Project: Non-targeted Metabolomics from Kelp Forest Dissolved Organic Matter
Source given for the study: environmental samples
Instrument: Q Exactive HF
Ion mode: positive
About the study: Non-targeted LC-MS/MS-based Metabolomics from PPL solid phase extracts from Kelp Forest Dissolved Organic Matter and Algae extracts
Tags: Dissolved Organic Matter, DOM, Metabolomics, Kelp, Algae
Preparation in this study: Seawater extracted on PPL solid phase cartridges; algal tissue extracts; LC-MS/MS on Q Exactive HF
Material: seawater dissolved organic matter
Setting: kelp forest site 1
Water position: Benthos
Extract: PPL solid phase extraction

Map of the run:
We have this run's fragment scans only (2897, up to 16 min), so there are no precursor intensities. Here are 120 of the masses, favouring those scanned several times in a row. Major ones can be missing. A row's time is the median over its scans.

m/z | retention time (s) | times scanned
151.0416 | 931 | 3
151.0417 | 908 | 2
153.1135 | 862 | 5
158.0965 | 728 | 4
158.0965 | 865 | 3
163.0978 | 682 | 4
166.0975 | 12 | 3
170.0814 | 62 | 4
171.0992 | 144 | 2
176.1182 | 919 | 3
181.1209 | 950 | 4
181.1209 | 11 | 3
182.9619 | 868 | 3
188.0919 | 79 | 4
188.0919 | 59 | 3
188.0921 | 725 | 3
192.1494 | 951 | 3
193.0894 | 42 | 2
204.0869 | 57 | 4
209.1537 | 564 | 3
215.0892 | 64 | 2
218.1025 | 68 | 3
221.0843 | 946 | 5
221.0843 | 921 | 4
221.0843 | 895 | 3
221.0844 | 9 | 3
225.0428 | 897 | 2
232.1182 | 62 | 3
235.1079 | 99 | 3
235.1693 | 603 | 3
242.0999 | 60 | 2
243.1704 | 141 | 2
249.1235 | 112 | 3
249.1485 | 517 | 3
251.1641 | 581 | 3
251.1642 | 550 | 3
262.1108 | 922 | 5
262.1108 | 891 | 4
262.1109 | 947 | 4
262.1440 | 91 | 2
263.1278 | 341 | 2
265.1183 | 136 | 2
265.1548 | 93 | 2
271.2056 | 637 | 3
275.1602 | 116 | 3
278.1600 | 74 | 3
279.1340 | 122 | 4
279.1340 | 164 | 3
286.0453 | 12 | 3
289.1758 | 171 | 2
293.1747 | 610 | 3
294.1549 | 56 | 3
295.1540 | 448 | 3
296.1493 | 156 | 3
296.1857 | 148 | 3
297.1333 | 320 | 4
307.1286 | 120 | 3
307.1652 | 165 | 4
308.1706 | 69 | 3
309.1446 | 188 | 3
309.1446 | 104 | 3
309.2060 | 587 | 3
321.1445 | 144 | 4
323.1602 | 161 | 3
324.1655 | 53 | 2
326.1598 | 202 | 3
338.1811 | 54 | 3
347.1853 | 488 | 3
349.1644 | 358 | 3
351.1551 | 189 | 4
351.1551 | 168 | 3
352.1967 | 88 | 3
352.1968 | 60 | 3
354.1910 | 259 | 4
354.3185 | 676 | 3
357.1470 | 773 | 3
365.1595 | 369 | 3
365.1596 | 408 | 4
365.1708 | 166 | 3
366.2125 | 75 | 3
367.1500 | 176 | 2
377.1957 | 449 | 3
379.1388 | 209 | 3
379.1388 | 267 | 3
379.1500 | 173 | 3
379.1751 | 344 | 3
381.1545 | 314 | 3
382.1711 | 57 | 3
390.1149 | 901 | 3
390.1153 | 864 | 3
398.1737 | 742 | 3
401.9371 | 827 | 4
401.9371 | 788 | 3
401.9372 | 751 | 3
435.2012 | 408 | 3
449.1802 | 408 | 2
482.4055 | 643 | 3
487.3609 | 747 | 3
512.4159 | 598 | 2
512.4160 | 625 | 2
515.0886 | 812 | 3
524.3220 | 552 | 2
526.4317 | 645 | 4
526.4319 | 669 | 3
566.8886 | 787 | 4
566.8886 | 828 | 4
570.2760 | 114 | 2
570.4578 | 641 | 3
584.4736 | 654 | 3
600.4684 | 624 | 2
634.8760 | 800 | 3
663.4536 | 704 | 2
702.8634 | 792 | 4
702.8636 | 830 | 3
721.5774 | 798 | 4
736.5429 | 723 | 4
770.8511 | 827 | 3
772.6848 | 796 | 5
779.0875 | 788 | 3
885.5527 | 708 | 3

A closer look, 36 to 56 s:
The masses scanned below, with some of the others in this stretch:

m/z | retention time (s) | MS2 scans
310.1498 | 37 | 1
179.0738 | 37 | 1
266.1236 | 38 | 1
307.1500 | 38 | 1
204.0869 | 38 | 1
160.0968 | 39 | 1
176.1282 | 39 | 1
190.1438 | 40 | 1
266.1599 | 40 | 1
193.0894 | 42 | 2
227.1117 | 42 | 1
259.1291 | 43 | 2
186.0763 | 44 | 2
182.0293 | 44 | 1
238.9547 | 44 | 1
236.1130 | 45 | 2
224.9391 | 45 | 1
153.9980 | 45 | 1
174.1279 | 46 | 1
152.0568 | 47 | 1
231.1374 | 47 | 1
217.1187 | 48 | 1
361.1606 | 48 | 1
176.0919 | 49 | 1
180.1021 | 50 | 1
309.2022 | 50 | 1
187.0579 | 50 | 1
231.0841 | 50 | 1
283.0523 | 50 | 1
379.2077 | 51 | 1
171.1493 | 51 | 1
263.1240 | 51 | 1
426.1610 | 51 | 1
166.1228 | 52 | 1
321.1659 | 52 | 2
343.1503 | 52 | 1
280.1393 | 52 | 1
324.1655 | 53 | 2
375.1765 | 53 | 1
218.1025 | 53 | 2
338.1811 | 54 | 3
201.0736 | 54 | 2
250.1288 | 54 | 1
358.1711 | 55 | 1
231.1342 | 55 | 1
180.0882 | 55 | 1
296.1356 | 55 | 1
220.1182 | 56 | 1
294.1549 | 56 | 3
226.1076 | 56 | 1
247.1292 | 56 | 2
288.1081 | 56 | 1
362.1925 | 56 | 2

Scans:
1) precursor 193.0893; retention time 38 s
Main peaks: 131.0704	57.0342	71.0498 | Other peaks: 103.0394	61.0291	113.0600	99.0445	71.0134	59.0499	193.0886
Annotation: C8H17O3S+; most likely C8H17O3S as [M]+. No structure assigned.
Assigned peaks:
57.0342: C3H5O+
61.0291: C2H5O2+
71.0134: C3H3O2+
71.0498: C4H7O+
99.0445: C5H7O2+
103.0394: C4H7O3+
113.0600: C6H9O2+
131.0704: C6H11O3+
193.0886: C8H17O3S+ (precursor)
Candidates for C8H17O3S [M]+, with the chance of each:
0.19 COC(=O)CC(O)CC[S+](C)C (in silico)
0.81 something else

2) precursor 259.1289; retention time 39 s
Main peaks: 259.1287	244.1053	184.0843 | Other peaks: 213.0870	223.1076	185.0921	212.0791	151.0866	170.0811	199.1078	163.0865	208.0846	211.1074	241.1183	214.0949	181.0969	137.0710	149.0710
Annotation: C11H19N2O5+; most likely C11H18N2O5 as [M+H]+. No structure assigned.
Assigned peaks:
151.0866: C8H11N2O+
163.0865: C9H11N2O+
170.0811: C8H12NO3+
184.0843: C8H12N2O3+•
185.0921: C8H13N2O3+
199.1078: C9H15N2O3+
211.1074: C10H15N2O3+
212.0791: C9H12N2O4+•
213.0870: C9H13N2O4+
223.1076: C11H15N2O3+
241.1183: C11H17N2O4+
244.1053: C10H16N2O5+•
259.1287: C11H19N2O5+ (precursor)
Candidates for C11H18N2O5 [M+H]+, with the chance of each:
0.29 aplysiapalythine C, CN=C1CC(O)(CO)CC(NCC(=O)O)=C1OC
0.06 COC1=C(NC=C(O)CO)CC(O)(CO)CC1=N (in silico)
0.65 something else

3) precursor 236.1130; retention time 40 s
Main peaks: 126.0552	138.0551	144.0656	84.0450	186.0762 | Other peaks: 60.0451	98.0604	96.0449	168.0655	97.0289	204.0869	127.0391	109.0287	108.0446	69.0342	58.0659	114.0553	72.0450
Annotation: Likely Methyl 2-acetamido-2-deoxy-glucopyranoside, COC1OC(CO)C(O)C(O)C1NC(C)=O or a close isomer (C9H17NO6, [M+H]+). Class: Organooxygen compounds.
Assigned peaks:
60.0451: C2H6NO+
84.0450: C4H6NO+
96.0449: C5H6NO+
97.0289: C5H5O2+
98.0604: C5H8NO+
109.0287: C6H5O2+
126.0552: C6H8NO2+
127.0391: C6H7O3+
138.0551: C7H8NO2+
144.0656: C6H10NO3+
168.0655: C8H10NO3+
186.0762: C8H12NO4+
204.0869: C8H14NO5+
Candidates for C9H17NO6 [M+H]+, with the chance of each:
0.30 Methyl 2-acetamido-2-deoxy-glucopyranoside, COC1OC(CO)C(O)C(O)C1NC(C)=O
0.04 COC1OC(CO)C(O)C(NC(C)=O)C1O
0.03 COC1OC(C(O)CO)C(O)C1NC(C)=O
0.63 something else

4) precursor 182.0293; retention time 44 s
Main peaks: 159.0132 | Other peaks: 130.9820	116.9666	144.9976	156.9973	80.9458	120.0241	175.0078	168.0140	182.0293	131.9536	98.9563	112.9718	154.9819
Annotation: Likely inorganic or metal-containing ion. A better scan would help confirm this.

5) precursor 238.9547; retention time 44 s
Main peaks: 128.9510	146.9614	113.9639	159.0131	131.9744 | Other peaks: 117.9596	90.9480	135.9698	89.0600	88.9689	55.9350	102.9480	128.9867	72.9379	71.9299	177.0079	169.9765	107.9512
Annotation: Likely inorganic or metal-containing ion.

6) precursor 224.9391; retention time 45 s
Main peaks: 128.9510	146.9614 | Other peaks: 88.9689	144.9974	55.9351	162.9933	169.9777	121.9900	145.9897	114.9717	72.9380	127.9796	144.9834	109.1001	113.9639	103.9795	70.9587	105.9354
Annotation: Likely inorganic or metal-containing ion.

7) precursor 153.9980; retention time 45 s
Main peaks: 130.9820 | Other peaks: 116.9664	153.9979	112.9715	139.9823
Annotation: Likely inorganic or metal-containing ion.

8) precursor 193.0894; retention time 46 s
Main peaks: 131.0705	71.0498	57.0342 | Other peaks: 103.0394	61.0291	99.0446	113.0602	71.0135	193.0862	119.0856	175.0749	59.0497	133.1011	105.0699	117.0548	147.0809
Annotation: C8H17O3S+; most likely C8H17O3S as [M]+. No structure assigned.
Assigned peaks:
57.0342: C3H5O+
61.0291: C2H5O2+
71.0135: C3H3O2+
71.0498: C4H7O+
99.0446: C5H7O2+
103.0394: C4H7O3+
113.0602: C6H9O2+
131.0705: C6H11O3+
Candidates for C8H17O3S [M]+, with the chance of each:
0.19 COC(=O)CC(O)CC[S+](C)C (in silico)
0.81 something else

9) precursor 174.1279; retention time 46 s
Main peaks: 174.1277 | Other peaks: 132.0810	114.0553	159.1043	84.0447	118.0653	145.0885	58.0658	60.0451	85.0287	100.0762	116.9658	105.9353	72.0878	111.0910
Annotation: [M+H]+ of C12H15N; a weak lead is 2,2,4-Trimethyl-1,2-dihydroquinoline, CC1=CC(C)(C)Nc2ccccc21 or something close to it. Class: Quinolines and derivatives.
Assigned peaks:
58.0658: C3H8N+
118.0653: C8H8N+
132.0810: C9H10N+
145.0885: C10H11N+•
159.1043: C11H13N+•
174.1277: C12H16N+ (precursor)
Candidates for C12H15N [M+H]+, with the chance of each:
0.44 2,2,4-Trimethyl-1,2-dihydroquinoline, CC1=CC(C)(C)Nc2ccccc21
0.04 CC1Cc2cccc3c2N1C(C)C3
0.52 something else

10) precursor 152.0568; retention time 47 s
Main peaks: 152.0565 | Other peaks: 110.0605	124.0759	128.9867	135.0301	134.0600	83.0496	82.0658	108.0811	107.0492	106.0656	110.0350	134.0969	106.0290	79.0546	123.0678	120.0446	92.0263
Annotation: Tentative composition C5H6N5O+.

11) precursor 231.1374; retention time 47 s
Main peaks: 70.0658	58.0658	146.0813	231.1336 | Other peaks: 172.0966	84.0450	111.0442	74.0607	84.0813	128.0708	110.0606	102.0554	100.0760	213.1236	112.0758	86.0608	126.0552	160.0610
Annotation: Low-mass fragments fit 111.0442 C6H7O2+, 84.0813 C5H10N+. Possible markers: 84.0813 (lysine or pipecolate immonium). No formula scored well. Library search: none.

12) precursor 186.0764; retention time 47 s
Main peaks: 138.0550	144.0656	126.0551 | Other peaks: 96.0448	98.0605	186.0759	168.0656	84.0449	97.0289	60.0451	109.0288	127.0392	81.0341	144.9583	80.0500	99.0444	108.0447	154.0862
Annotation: Ion formula C8H12NO4+; adduct and structure open. May be an in-source fragment.
Assigned peaks:
60.0451: C2H6NO+
81.0341: C5H5O+
84.0449: C4H6NO+
96.0448: C5H6NO+
97.0289: C5H5O2+
98.0605: C5H8NO+
109.0288: C6H5O2+
126.0551: C6H8NO2+
127.0392: C6H7O3+
138.0550: C7H8NO2+
144.0656: C6H10NO3+
168.0656: C8H10NO3+
186.0759: C8H12NO4+ (precursor)

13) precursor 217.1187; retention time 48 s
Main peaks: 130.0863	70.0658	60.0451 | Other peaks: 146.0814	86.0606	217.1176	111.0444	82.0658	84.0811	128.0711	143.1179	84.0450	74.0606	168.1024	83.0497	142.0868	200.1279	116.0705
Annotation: C9H17N2O4+; most likely C9H16N2O4 as [M+H]+. No structure assigned. Class: Carboxylic acids and derivatives.
Assigned peaks:
60.0451: C2H6NO+
70.0658: C4H8N+
74.0606: C3H8NO+
82.0658: C5H8N+
83.0497: C5H7O+
84.0450: C4H6NO+
84.0811: C5H10N+
86.0606: C4H8NO+
111.0444: C6H7O2+
116.0705: C5H10NO2+
128.0711: C6H10NO2+
130.0863: C6H12NO2+
142.0868: C7H12NO2+
143.1179: C7H15N2O+
146.0814: C6H12NO3+
217.1176: C9H17N2O4+ (precursor)
Candidates for C9H16N2O4 [M+H]+, with the chance of each:
0.16 2,5-Bis(acetylamino)pentanoic acid, CC(=O)NCCCC(NC(C)=O)C(=O)O
0.05 prolylthreonine, CC(O)C(NC(=O)C1CCCN1)C(=O)O
0.03 NC(CO)C(=O)N1CCCCC1C(=O)O
0.03 H-thr-pro-oh, CC(O)C(N)C(=O)N1CCCC1C(=O)O
0.73 something else

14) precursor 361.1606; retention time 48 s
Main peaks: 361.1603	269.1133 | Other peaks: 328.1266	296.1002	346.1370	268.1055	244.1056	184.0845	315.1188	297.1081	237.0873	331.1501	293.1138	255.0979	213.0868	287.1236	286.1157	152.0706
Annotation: C15H25N2O8+; most likely C15H24N2O8 as [M+H]+. No structure assigned. Class: Carboxylic acids and derivatives.
Assigned peaks:
152.0706: C8H10NO2+
184.0845: C8H12N2O3+•
213.0868: C9H13N2O4+
244.1056: C10H16N2O5+•
255.0979: C11H15N2O5+
268.1055: C12H16N2O5+•
269.1133: C12H17N2O5+
287.1236: C12H19N2O6+
293.1138: C14H17N2O5+
296.1002: C13H16N2O6+•
297.1081: C13H17N2O6+
315.1188: C13H19N2O7+
328.1266: C14H20N2O7+•
331.1501: C14H23N2O7+
346.1370: C14H22N2O8+•
361.1603: C15H25N2O8+ (precursor)

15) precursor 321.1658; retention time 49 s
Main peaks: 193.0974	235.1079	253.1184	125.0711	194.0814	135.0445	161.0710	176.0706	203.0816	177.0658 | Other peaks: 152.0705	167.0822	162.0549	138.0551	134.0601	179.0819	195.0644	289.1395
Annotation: C13H25N2O7+; most likely C13H24N2O7 as [M+H]+. No structure assigned.
Assigned peaks:
125.0711: C6H9N2O+
134.0601: C8H8NO+
135.0445: C8H7O2+
138.0551: C7H8NO2+
152.0705: C8H10NO2+
161.0710: C9H9N2O+
162.0549: C9H8NO2+
167.0822: C8H11N2O2+
176.0706: C10H10NO2+
193.0974: C10H13N2O2+
194.0814: C10H12NO3+
203.0816: C11H11N2O2+
235.1079: C12H15N2O3+
253.1184: C12H17N2O4+
289.1395: C12H21N2O6+

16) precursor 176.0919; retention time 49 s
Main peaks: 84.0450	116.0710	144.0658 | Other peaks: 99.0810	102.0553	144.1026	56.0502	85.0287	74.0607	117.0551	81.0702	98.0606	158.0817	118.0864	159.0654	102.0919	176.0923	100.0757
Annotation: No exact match. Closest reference: Glutamic acid gamma methyl ester, COC(=O)CCC(N)C(=O)O ([M+H]+ 162.0761), shifted by +14.0157 (+CH2). So [M+H]+ of C7H13NO4. Treat the relationship as a lead only.
Assigned peaks:
56.0502: C3H6N+
84.0450: C4H6NO+
85.0287: C4H5O2+
98.0606: C5H8NO+
102.0553: C4H8NO2+
116.0710: C5H10NO2+
117.0551: C5H9O3+
144.0658: C6H10NO3+
158.0817: C7H12NO3+
159.0654: C7H11O4+
176.0923: C7H14NO4+ (precursor)

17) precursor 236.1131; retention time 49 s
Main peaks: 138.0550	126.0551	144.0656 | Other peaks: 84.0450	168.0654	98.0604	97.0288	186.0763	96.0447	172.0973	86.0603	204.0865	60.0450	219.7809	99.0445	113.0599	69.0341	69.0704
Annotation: Likely Methyl 2-acetamido-2-deoxy-glucopyranoside, COC1OC(CO)C(O)C(O)C1NC(C)=O or a close isomer (C9H17NO6, [M+H]+). Class: Organooxygen compounds.
Assigned peaks:
60.0450: C2H6NO+
69.0341: C4H5O+
69.0704: C5H9+
84.0450: C4H6NO+
86.0603: C4H8NO+
96.0447: C5H6NO+
97.0288: C5H5O2+
98.0604: C5H8NO+
99.0445: C5H7O2+
113.0599: C6H9O2+
126.0551: C6H8NO2+
138.0550: C7H8NO2+
144.0656: C6H10NO3+
168.0654: C8H10NO3+
172.0973: C8H14NO3+
186.0763: C8H12NO4+
204.0865: C8H14NO5+

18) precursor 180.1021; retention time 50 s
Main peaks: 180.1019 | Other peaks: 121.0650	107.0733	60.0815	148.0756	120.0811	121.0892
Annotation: C10H14NO2+; most likely C10H13NO2 as [M+H]+. No structure assigned.
Assigned peaks:
60.0815: C3H10N+
107.0733: C7H9N+•
120.0811: C8H10N+
121.0650: C8H9O+
148.0756: C9H10NO+
180.1019: C10H14NO2+ (precursor)

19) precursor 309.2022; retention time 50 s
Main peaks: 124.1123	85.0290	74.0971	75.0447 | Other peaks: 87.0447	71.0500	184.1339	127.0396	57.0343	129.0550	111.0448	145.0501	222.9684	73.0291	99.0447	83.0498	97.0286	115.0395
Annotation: Low-mass fragments fit 145.0501 C6H9O4+, 129.0550 C6H9O3+, 99.0447 C5H7O2+, 97.0286 C5H5O2+, 85.0290 C4H5O2+. No formula scored well. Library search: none.

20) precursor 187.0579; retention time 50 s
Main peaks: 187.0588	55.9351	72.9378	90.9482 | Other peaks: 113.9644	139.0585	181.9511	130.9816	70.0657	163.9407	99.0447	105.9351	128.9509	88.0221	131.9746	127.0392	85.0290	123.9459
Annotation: No formula scored well. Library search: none.

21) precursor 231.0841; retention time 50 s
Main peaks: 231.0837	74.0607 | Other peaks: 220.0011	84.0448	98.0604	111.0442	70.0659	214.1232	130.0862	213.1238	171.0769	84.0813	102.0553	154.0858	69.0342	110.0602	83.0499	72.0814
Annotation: Low-mass fragments fit 171.0769 C7H11N2O3+, 110.0602 C6H8NO+, 102.0553 C4H8NO2+, 98.0604 C5H8NO+, 84.0813 C5H10N+, 84.0448 C4H6NO+, 74.0607 C3H8NO+, 72.0814 C4H10N+. Possible markers: 84.0813 (lysine or pipecolate immonium), 84.0448 (glutamate or glutamine fragment). No formula scored well. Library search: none.

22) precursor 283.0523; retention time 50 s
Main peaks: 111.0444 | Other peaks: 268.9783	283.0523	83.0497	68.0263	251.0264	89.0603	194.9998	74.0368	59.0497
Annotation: Ranked ion formulas (unconfirmed): C17H12ClO2+ 0.64. If C17H12ClO2+: peaks explained: 251.0264 C16H8ClO+, 111.0444 C6H7O2+, 83.0497 C5H7O+. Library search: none.

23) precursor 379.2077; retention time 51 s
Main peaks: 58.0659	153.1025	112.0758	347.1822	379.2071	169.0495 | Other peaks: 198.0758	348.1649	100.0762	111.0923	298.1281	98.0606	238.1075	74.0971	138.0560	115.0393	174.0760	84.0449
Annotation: Tentative composition C16H31N2O8+.
Assigned peaks:
58.0659: C3H8N+
74.0971: C4H12N+
84.0449: C4H6NO+
98.0606: C5H8NO+
100.0762: C5H10NO+
111.0923: C6H11N2+
112.0758: C6H10NO+
115.0393: C5H7O3+
138.0560: C7H8NO2+
153.1025: C8H13N2O+
169.0495: C8H9O4+
174.0760: C7H12NO4+
198.0758: C9H12NO4+
298.1281: C14H20NO6+
347.1822: C15H27N2O7+
379.2071: C16H31N2O8+ (precursor)
Candidates for C16H30N2O8 [M+H]+, with the chance of each:
0.45 O=C(O)CN1CCOCCOCCN(CC(=O)O)CCOCCOCC1
0.55 something else

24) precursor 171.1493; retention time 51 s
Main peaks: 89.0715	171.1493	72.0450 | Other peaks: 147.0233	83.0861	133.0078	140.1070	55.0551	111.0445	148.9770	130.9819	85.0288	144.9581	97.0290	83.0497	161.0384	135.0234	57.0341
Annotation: [M+H]+ of C9H18N2O; best candidate, uncertain: 3-Cyclohexyl-1,1-dimethylurea, CN(C)C(=O)NC1CCCCC1.
Assigned peaks:
55.0551: C4H7+
72.0450: C3H6NO+
83.0497: C5H7O+
83.0861: C6H11+
89.0715: C3H9N2O+
140.1070: C8H14NO+
171.1493: C9H19N2O+ (precursor)
Candidates for C9H18N2O [M+H]+, with the chance of each:
0.62 3-Cyclohexyl-1,1-dimethylurea, CN(C)C(=O)NC1CCCCC1
0.38 something else

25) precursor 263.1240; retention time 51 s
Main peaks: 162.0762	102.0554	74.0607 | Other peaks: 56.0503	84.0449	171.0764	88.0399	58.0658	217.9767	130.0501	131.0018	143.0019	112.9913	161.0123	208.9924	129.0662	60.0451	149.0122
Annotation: C10H19N2O6+; most likely C10H18N2O6 as [M+H]+. No structure assigned. Class: Carboxylic acids and derivatives.
Assigned peaks:
56.0503: C3H6N+
58.0658: C3H8N+
74.0607: C3H8NO+
84.0449: C4H6NO+
88.0399: C3H6NO2+
102.0554: C4H8NO2+
130.0501: C5H8NO3+
162.0762: C6H12NO4+
171.0764: C7H11N2O3+

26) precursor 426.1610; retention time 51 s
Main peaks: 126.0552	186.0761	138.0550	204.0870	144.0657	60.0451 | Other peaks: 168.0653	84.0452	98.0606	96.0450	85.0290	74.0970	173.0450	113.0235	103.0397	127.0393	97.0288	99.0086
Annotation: C16H28NO12+; most likely C16H27NO12 as [M+H]+. No structure assigned. Class: Organooxygen compounds.
Assigned peaks:
60.0451: C2H6NO+
74.0970: C4H12N+
84.0452: C4H6NO+
85.0290: C4H5O2+
96.0450: C5H6NO+
97.0288: C5H5O2+
98.0606: C5H8NO+
99.0086: C4H3O3+
103.0397: C4H7O3+
113.0235: C5H5O3+
126.0552: C6H8NO2+
127.0393: C6H7O3+
138.0550: C7H8NO2+
144.0657: C6H10NO3+
168.0653: C8H10NO3+
173.0450: C7H9O5+
186.0761: C8H12NO4+
204.0870: C8H14NO5+
Candidates for C16H27NO12 [M+H]+, with the chance of each:
0.11 COC1OC(CO)C(O)C(OC2OC(C(=O)O)C(OC)C(O)C2O)C1NC(C)=O
0.89 something else

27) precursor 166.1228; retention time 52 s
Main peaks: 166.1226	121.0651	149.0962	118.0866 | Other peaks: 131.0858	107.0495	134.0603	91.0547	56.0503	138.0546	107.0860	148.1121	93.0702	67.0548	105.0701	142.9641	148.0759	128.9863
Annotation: Ion formula C10H16NO+; adduct and structure open.
Assigned peaks:
56.0503: C3H6N+
67.0548: C5H7+
91.0547: C7H7+
93.0702: C7H9+
105.0701: C8H9+
107.0495: C7H7O+
107.0860: C8H11+
121.0651: C8H9O+
131.0858: C10H11+
148.1121: C10H14N+
149.0962: C10H13O+
166.1226: C10H16NO+ (precursor)

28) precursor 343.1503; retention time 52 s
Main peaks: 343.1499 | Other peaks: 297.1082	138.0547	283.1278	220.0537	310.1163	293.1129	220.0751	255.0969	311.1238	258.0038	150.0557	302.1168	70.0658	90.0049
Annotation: C15H23N2O7+; most likely C15H22N2O7 as [M+H]+. No structure assigned. Class: Carboxylic acids and derivatives. A better scan would help confirm this.
Assigned peaks:
70.0658: C4H8N+
138.0547: C7H8NO2+
150.0557: C8H8NO2+
293.1129: C14H17N2O5+
297.1082: C13H17N2O6+
310.1163: C14H18N2O6+•
311.1238: C14H19N2O6+
343.1499: C15H23N2O7+ (precursor)

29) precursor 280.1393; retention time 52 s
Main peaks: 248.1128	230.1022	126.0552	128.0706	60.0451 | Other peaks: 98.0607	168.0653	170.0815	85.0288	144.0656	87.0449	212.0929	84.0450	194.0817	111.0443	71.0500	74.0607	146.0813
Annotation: C11H22NO7+; most likely C11H21NO7 as [M+H]+. No structure assigned.
Assigned peaks:
60.0451: C2H6NO+
71.0500: C4H7O+
74.0607: C3H8NO+
84.0450: C4H6NO+
85.0288: C4H5O2+
87.0449: C4H7O2+
98.0607: C5H8NO+
111.0443: C6H7O2+
126.0552: C6H8NO2+
128.0706: C6H10NO2+
144.0656: C6H10NO3+
146.0813: C6H12NO3+
168.0653: C8H10NO3+
170.0815: C8H12NO3+
194.0817: C10H12NO3+
212.0929: C10H14NO4+
230.1022: C10H16NO5+
248.1128: C10H18NO6+

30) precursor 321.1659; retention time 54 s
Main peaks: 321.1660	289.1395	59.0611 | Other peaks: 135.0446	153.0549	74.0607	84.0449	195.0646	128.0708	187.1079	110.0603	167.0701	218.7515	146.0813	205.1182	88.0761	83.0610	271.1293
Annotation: C13H25N2O7+; most likely C13H24N2O7 as [M+H]+. No structure assigned. A better scan would help confirm this.
Assigned peaks:
59.0611: C2H7N2+
74.0607: C3H8NO+
83.0610: C4H7N2+
84.0449: C4H6NO+
88.0761: C4H10NO+
110.0603: C6H8NO+
128.0708: C6H10NO2+
135.0446: C8H7O2+
146.0813: C6H12NO3+
153.0549: C8H9O3+
167.0701: C9H11O3+
187.1079: C8H15N2O3+
195.0646: C10H11O4+
205.1182: C8H17N2O4+
271.1293: C12H19N2O5+
289.1395: C12H21N2O6+
321.1660: C13H25N2O7+ (precursor)

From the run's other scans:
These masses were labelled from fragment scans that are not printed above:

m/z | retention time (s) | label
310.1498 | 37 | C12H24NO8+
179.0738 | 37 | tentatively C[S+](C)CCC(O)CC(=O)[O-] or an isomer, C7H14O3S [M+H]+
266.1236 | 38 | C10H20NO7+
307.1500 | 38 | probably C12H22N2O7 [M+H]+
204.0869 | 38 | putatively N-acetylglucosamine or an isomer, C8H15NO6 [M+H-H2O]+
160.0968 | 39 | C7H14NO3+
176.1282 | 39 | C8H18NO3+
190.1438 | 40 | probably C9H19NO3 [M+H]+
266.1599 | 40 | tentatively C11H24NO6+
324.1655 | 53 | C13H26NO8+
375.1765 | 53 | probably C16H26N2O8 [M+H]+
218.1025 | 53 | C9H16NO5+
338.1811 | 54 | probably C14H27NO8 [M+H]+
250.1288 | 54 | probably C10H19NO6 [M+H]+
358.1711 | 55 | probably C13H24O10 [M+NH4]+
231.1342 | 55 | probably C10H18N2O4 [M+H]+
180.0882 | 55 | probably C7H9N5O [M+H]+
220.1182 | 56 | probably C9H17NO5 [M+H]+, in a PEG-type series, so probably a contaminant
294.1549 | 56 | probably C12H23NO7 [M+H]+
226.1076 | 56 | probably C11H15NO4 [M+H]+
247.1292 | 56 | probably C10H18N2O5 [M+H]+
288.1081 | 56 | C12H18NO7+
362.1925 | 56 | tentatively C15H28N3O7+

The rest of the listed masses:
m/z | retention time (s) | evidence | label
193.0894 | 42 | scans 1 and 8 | probably C8H17O3S [M]+
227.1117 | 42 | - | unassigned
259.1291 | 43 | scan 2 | probably C11H18N2O5 [M+H]+
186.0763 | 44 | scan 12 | C8H12NO4+
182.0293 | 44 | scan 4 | probably an inorganic or metal-containing ion
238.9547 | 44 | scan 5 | probably an inorganic or metal-containing ion
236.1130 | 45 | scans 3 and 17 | likely Methyl 2-acetamido-2-deoxy-glucopyranoside or an isomer, C9H17NO6 [M+H]+
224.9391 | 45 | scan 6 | probably an inorganic or metal-containing ion
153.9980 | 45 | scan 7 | probably an inorganic or metal-containing ion
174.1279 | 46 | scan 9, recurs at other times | tentatively 2,2,4-Trimethyl-1,2-dihydroquinoline or an isomer, C12H15N [M+H]+, usually a lab contaminant (perhaps background, or a peak's tail)
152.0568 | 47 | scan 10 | tentatively C5H6N5O+
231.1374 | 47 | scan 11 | unassigned
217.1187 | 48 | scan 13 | probably C9H16N2O4 [M+H]+
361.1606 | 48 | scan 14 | probably C15H24N2O8 [M+H]+
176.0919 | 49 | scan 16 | probably C7H13NO4 [M+H]+, in a PEG-type series, so probably a contaminant
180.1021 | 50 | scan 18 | probably C10H13NO2 [M+H]+
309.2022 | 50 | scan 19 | unassigned
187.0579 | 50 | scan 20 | unassigned
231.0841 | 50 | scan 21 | unassigned
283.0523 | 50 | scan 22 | unassigned
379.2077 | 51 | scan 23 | tentatively C16H31N2O8+
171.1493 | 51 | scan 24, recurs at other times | tentatively 3-Cyclohexyl-1,1-dimethylurea, C9H18N2O [M+H]+ (perhaps background, or a peak's tail)
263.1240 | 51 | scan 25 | probably C10H18N2O6 [M+H]+
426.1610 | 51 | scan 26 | probably C16H27NO12 [M+H]+
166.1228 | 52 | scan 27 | C10H16NO+
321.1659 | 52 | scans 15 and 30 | probably C13H24N2O7 [M+H]+
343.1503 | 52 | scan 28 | probably C15H22N2O7 [M+H]+
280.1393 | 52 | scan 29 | probably C11H21NO7 [M+H]+
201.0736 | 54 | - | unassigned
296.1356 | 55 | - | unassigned